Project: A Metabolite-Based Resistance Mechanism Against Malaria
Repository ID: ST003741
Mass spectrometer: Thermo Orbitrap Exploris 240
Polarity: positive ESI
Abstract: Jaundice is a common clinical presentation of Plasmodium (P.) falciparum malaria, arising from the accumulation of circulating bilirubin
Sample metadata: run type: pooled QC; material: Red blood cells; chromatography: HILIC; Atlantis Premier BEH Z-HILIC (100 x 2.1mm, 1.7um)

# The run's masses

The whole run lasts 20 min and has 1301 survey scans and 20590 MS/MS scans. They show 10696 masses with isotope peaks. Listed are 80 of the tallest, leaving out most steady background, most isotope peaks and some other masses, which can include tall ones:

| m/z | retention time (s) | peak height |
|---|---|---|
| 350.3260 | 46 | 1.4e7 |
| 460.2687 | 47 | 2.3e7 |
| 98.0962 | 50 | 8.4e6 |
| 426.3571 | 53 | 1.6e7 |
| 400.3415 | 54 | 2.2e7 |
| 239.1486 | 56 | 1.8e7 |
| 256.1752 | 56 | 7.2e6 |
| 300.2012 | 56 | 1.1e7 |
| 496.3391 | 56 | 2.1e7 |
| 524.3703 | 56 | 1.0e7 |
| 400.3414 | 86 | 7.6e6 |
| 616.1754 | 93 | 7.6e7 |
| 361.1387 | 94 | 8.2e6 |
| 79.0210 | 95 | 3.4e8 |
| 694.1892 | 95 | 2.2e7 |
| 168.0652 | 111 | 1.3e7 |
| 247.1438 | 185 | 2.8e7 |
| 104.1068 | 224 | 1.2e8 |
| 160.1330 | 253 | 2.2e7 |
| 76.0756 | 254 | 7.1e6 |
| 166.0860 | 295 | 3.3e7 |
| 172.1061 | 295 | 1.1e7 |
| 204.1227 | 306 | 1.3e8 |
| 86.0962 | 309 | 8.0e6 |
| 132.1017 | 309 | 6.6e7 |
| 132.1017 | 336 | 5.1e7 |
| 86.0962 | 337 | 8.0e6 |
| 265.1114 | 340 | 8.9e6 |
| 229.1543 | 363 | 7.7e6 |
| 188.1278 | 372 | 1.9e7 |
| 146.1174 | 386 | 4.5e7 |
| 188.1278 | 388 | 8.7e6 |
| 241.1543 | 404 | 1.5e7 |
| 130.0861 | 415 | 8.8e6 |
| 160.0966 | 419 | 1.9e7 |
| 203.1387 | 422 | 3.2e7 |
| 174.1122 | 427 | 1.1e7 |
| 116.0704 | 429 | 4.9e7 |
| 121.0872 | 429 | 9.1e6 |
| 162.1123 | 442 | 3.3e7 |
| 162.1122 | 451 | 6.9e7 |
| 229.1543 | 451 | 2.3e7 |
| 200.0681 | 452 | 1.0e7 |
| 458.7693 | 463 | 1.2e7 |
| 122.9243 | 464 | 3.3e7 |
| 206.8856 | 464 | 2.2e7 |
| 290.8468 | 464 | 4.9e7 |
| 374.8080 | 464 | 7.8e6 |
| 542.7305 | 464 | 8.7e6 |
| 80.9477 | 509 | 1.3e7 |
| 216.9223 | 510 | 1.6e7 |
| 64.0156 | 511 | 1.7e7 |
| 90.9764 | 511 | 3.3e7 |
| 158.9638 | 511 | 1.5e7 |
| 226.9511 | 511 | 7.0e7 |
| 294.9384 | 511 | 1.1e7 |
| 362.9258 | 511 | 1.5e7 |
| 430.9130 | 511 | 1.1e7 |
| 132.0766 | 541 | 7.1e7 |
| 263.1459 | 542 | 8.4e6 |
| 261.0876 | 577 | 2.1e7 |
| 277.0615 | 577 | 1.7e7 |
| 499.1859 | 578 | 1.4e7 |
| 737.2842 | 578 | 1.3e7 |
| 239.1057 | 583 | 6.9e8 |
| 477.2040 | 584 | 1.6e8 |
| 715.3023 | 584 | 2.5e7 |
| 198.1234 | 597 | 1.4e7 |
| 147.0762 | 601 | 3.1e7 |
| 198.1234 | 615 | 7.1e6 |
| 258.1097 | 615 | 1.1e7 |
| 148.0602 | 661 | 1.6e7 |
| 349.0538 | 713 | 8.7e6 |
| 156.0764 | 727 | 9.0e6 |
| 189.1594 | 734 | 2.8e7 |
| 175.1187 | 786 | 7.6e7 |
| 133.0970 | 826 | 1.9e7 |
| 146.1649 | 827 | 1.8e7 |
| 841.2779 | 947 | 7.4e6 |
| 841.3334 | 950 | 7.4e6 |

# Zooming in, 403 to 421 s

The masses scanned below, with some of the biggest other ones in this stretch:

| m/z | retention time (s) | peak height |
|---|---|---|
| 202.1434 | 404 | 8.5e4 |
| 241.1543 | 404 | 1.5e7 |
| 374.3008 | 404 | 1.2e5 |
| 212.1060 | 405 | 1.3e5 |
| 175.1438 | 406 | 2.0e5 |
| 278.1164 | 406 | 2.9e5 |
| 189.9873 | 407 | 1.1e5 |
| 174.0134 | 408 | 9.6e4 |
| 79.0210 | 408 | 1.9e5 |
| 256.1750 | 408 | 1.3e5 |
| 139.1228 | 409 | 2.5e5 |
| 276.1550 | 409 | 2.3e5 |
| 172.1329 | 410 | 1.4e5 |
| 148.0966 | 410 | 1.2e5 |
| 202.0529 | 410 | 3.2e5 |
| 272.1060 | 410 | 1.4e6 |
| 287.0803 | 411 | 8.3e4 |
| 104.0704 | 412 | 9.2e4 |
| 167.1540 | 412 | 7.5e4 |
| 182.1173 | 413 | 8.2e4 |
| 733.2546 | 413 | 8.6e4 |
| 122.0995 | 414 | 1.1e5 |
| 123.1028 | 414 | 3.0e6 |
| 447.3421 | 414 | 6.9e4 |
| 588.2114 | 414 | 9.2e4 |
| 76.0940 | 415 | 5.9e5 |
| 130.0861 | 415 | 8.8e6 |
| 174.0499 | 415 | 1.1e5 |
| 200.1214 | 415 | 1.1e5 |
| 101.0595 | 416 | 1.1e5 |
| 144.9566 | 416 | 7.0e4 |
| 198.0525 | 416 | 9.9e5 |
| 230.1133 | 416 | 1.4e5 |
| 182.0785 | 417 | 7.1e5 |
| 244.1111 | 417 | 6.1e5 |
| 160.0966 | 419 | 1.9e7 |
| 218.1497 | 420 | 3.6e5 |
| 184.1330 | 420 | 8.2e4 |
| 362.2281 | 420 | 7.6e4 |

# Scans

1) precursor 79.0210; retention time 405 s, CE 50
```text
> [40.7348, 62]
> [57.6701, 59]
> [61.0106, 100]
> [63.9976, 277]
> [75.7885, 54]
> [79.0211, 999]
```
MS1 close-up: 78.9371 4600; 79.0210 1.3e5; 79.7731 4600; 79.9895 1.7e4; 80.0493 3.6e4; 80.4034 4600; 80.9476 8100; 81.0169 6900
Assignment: Best structure, with high confidence: Dimethyl sulfoxide, C[S+](C)[O-] (C2H6OS, [M+H]+). Estimated probability 0.90.
Assigned peaks:
m/z 61.0106 C2H5S+ (loss of H2O)
m/z 79.0211 C2H7OS+ precursor
Possible structures for C2H6OS [M+H]+ (probability):
Dimethyl sulfoxide, C[S+](C)[O-], p=90%
not listed, p=10%

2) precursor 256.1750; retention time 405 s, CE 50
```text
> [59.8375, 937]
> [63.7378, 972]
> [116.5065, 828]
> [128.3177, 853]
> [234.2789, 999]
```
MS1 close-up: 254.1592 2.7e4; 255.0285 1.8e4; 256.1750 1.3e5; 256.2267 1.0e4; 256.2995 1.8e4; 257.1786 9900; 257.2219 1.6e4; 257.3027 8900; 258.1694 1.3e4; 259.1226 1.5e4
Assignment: Tentative composition C10H26NO6+. This ion alone may not settle the call. Some main peaks are unassigned, so the spectrum may be mixed.

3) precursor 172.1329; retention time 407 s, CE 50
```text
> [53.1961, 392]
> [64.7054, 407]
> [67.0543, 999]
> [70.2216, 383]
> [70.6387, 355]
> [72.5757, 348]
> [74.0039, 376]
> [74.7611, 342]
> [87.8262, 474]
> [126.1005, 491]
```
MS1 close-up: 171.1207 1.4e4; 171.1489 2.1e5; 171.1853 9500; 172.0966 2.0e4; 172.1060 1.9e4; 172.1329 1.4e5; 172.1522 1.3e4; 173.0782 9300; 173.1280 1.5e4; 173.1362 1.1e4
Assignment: Composition C9H18NO2+; not identified further. Some main peaks are unassigned, so the spectrum may be mixed.

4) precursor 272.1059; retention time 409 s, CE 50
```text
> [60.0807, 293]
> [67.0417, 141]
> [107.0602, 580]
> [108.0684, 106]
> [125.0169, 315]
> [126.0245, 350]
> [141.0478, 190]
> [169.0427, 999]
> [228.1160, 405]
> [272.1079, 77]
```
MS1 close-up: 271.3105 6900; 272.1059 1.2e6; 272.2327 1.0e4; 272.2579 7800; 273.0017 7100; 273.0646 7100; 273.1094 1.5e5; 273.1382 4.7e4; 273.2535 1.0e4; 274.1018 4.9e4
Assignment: Composition C11H18N3O3S+; not identified further. Estimated probability 1.00.
Assigned peaks:
m/z 60.0807 C3H10N+
m/z 107.0602 C6H7N2+ (loss of C5H11NO3S)
m/z 108.0684 C6H8N2+•
m/z 125.0169 C5H5N2S+ (loss of C6H13NO3)
m/z 126.0245 C5H6N2S+•
m/z 141.0478 C6H9N2S+ (loss of C5H9NO3)
m/z 169.0427 C7H9N2OS+ (loss of C4H9NO2)
m/z 228.1160 C10H18N3OS+ (loss of CO2)
m/z 272.1079 C11H18N3O3S+ precursor

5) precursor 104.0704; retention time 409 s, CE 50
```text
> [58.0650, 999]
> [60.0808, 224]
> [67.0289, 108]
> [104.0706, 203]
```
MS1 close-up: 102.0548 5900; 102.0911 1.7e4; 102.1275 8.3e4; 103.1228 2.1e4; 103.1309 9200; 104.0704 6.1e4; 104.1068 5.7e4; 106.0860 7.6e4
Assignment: Composition C4H10NO2+; not identified further. Estimated probability 1.00. Class: Carboxylic acids and derivatives.
Assigned peaks:
m/z 58.0650 C3H8N+ (loss of CH2O2)
m/z 60.0808 C3H10N+ (loss of CO2)
m/z 104.0706 C4H10NO2+ precursor
Possible structures for C4H9NO2 [M+H]+ (probability):
Dimethylglycine, CN(C)CC(=O)O, p=7%
N-Ethylglycine, CCNCC(=O)O, p=6%
2-aminobutyric acid, CCC(N)C(=O)O, p=5%
3-amino-1-hydroxybutan-2-one, CC(N)C(=O)CO, p=4%
not listed, p=78%

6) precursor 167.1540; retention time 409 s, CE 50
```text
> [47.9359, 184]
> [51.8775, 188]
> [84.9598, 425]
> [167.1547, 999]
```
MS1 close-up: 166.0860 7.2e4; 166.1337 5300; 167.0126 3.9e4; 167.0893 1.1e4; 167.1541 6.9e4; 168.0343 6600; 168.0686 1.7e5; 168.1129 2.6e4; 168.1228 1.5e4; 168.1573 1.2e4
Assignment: Tentative composition C10H19N2+. This ion alone may not settle the call.

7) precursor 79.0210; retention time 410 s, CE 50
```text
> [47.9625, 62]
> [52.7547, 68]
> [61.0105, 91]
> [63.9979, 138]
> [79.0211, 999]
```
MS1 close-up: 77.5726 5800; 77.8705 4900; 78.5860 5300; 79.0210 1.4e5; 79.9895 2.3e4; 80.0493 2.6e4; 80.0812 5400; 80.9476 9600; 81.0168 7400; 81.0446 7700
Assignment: Ion C2H7OS+, likely [M+H]+ of C2H6OS; structure open. Estimated probability 0.83.
Assigned peaks:
m/z 61.0105 C2H5S+ (loss of H2O)
m/z 79.0211 C2H7OS+ precursor
Possible structures for C2H6OS [M+H]+ (probability):
Dimethyl sulfoxide, C[S+](C)[O-], p=37%
1-sulfanylethanol, CC(O)S, p=11%
2-Mercaptoethanol, OCCS, p=8%
not listed, p=44%

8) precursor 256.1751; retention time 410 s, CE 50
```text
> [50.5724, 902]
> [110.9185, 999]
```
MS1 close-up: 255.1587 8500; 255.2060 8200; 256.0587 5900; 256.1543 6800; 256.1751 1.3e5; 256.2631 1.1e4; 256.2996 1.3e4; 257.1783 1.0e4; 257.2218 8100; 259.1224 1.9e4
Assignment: Composition C10H26NO6+; not identified further. This ion alone may not settle the call. Some main peaks are unassigned, so the spectrum may be mixed.

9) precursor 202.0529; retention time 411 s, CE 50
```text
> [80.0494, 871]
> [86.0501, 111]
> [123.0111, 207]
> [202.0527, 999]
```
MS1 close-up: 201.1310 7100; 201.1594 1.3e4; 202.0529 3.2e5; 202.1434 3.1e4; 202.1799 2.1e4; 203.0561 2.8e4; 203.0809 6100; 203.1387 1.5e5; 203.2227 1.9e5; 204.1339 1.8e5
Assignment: Composition C8H12NO3S+; not identified further. Estimated probability 0.97.
Assigned peaks:
m/z 80.0494 C5H6N+ (loss of C3H6O3S)
m/z 123.0111 C3H7O3S+ (loss of C5H5N)
m/z 202.0527 C8H12NO3S+ precursor
Possible structures for C8H11NO3S [M+H]+ (probability):
3-pyridin-1-ium-1-ylpropane-1-sulfonic acid, O=S(=O)([O-])CCC[n+]1ccccc1, p=28%
not listed, p=72%

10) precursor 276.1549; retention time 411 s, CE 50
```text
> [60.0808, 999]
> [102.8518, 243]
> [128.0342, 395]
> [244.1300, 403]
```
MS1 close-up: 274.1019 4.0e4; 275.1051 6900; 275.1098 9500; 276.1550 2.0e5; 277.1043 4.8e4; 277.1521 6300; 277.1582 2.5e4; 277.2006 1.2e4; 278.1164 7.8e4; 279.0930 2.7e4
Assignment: Ion C11H22N3O5+, likely [M+H]+ of C11H21N3O5; structure open. Estimated probability 0.84. Class: Carboxylic acids and derivatives.
Assigned peaks:
m/z 60.0808 C3H10N+
m/z 128.0342 C5H6NO3+ (loss of C6H16N2O2)

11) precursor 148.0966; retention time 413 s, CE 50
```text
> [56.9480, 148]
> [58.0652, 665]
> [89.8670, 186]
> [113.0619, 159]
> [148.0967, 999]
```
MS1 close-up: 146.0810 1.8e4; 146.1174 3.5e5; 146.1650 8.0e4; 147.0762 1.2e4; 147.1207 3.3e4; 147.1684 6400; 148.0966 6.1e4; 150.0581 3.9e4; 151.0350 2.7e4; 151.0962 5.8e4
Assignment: Composition C6H14NO3+; not identified further. Estimated probability 1.00.
Assigned peaks:
m/z 58.0652 C3H8N+ (loss of C3H6O3)
m/z 148.0967 C6H14NO3+ precursor

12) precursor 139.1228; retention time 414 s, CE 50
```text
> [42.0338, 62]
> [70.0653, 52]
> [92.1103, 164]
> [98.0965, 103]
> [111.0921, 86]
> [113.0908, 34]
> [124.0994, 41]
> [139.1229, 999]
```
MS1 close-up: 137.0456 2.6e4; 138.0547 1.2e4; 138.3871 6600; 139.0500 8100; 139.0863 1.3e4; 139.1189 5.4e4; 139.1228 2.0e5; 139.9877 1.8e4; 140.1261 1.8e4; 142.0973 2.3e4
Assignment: Composition C8H15N2+; not identified further. Estimated probability 1.00.
Assigned peaks:
m/z 42.0338 C2H4N+ (loss of C6H11N)
m/z 70.0653 C4H8N+ (loss of C4H7N)
m/z 98.0965 C6H12N+ (loss of C2H3N)
m/z 111.0921 C6H11N2+ (loss of C2H4)
m/z 139.1229 C8H15N2+ precursor

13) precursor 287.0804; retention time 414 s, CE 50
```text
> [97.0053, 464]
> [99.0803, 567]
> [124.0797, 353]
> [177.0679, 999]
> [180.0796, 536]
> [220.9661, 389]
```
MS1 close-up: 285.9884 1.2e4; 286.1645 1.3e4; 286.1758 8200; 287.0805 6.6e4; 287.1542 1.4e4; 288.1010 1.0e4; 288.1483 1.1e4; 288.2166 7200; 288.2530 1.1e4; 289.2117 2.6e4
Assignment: [M+H]+ of C9H20O6P2; best candidate, uncertain: CCC1(COP(C)(=O)OC)COP(C)(=O)OC1. A better scan would help confirm this. Estimated probability 0.50.
Assigned peaks:
m/z 97.0053 CH6O3P+ (loss of C8H15O3P)
m/z 99.0803 C6H11O+ (loss of C3H10O5P2)
m/z 177.0679 C7H14O3P+ (loss of C2H7O3P)
Possible structures for C9H20O6P2 [M+H]+ (probability):
CCC1(COP(C)(=O)OC)COP(C)(=O)OC1, p=50%
not listed, p=50%

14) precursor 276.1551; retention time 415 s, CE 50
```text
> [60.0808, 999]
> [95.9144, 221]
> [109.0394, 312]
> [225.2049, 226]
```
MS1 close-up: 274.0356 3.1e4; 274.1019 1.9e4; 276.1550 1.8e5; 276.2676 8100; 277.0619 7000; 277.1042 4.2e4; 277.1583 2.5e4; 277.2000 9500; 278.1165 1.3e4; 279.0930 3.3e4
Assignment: Tentative composition C11H22N3O5+. A better scan would help confirm this. Estimated probability 0.78.
Assigned peaks:
m/z 60.0808 C3H10N+
m/z 109.0394 C5H5N2O+

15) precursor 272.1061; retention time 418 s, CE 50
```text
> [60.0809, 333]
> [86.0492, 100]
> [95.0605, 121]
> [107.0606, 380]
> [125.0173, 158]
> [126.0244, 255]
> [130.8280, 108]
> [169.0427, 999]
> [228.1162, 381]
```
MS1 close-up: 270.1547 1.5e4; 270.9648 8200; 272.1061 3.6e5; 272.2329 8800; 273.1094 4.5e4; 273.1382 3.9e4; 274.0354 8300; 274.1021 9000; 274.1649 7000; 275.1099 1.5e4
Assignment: Composition C11H18N3O3S+; not identified further. Estimated probability 1.00. Class: Carboxylic acids and derivatives.
Assigned peaks:
m/z 60.0809 C3H10N+
m/z 95.0605 C5H7N2+ (loss of C6H11NO3S)
m/z 107.0606 C6H7N2+ (loss of C5H11NO3S)
m/z 125.0173 C5H5N2S+ (loss of C6H13NO3)
m/z 126.0244 C5H6N2S+•
m/z 169.0427 C7H9N2OS+ (loss of C4H9NO2)
m/z 228.1162 C10H18N3OS+ (loss of CO2)

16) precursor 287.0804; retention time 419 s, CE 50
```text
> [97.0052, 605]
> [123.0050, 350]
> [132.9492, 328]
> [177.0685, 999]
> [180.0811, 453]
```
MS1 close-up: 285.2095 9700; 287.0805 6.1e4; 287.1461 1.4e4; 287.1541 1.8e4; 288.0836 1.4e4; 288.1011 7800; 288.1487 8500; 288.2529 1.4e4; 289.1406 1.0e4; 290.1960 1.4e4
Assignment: Tentative composition C9H21O6P2+. A better scan would help confirm this.

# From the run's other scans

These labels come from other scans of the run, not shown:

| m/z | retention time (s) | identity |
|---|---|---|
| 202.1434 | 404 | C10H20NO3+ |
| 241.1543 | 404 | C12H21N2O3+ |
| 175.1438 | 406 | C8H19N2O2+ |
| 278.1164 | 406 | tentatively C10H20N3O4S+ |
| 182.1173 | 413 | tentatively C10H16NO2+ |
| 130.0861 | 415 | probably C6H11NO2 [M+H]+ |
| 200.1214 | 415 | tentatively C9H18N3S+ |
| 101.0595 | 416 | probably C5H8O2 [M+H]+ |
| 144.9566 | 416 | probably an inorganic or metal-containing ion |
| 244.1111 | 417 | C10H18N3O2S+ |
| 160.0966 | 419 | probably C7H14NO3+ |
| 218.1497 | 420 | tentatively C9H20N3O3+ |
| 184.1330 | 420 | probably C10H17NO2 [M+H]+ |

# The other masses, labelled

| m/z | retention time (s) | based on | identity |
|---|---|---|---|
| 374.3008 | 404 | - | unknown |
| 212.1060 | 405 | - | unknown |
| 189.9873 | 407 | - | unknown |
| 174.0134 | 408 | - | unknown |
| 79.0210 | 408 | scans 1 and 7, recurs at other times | Dimethyl sulfoxide, C2H6OS [M+H]+, usually a lab contaminant (perhaps background, or a peak's tail) |
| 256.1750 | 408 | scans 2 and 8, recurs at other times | tentatively C10H26NO6+ (the spectrum may be mixed) (perhaps background, or a peak's tail) |
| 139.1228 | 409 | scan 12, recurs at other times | C8H15N2+ (perhaps background, or a peak's tail) |
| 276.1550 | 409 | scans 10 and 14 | probably C11H21N3O5 [M+H]+ |
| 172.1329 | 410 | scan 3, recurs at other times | probably C9H18NO2+ (the spectrum may be mixed) (perhaps background, or a peak's tail) |
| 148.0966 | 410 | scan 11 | C6H14NO3+ |
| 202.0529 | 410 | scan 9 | C8H12NO3S+ |
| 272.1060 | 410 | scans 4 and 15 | C11H18N3O3S+ |
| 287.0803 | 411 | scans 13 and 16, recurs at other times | tentatively CCC1(COP(C)(=O)OC)COP(C)(=O)OC1, C9H20O6P2 [M+H]+, usually a lab contaminant (perhaps background, or a peak's tail) |
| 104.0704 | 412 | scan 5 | C4H10NO2+ |
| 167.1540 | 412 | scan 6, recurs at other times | tentatively C10H19N2+ (perhaps background, or a peak's tail) |
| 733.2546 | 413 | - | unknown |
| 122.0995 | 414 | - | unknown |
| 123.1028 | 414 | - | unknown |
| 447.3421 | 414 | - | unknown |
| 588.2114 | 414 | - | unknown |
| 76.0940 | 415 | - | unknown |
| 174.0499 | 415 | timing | probably [M+2Na-H]+ of the molecule that gives 130.0861 (C6H11NO2) |
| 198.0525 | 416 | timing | probably [M+K]+ of the molecule that gives 160.0966 (C7H13NO3) |
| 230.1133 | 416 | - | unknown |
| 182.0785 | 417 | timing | probably [M+Na]+ of the molecule that gives 160.0966 (C7H13NO3) |
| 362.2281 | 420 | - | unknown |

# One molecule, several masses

- At 415 s, 2 masses probably come from one molecule, C6H11NO2: 130.0861 [M+H]+ and 174.0499 [M+2Na-H]+.
- At 419 s, 3 masses probably come from one molecule, C7H13NO3: 160.0966 [M+H]+, 182.0785 [M+Na]+ and 198.0525 [M+K]+.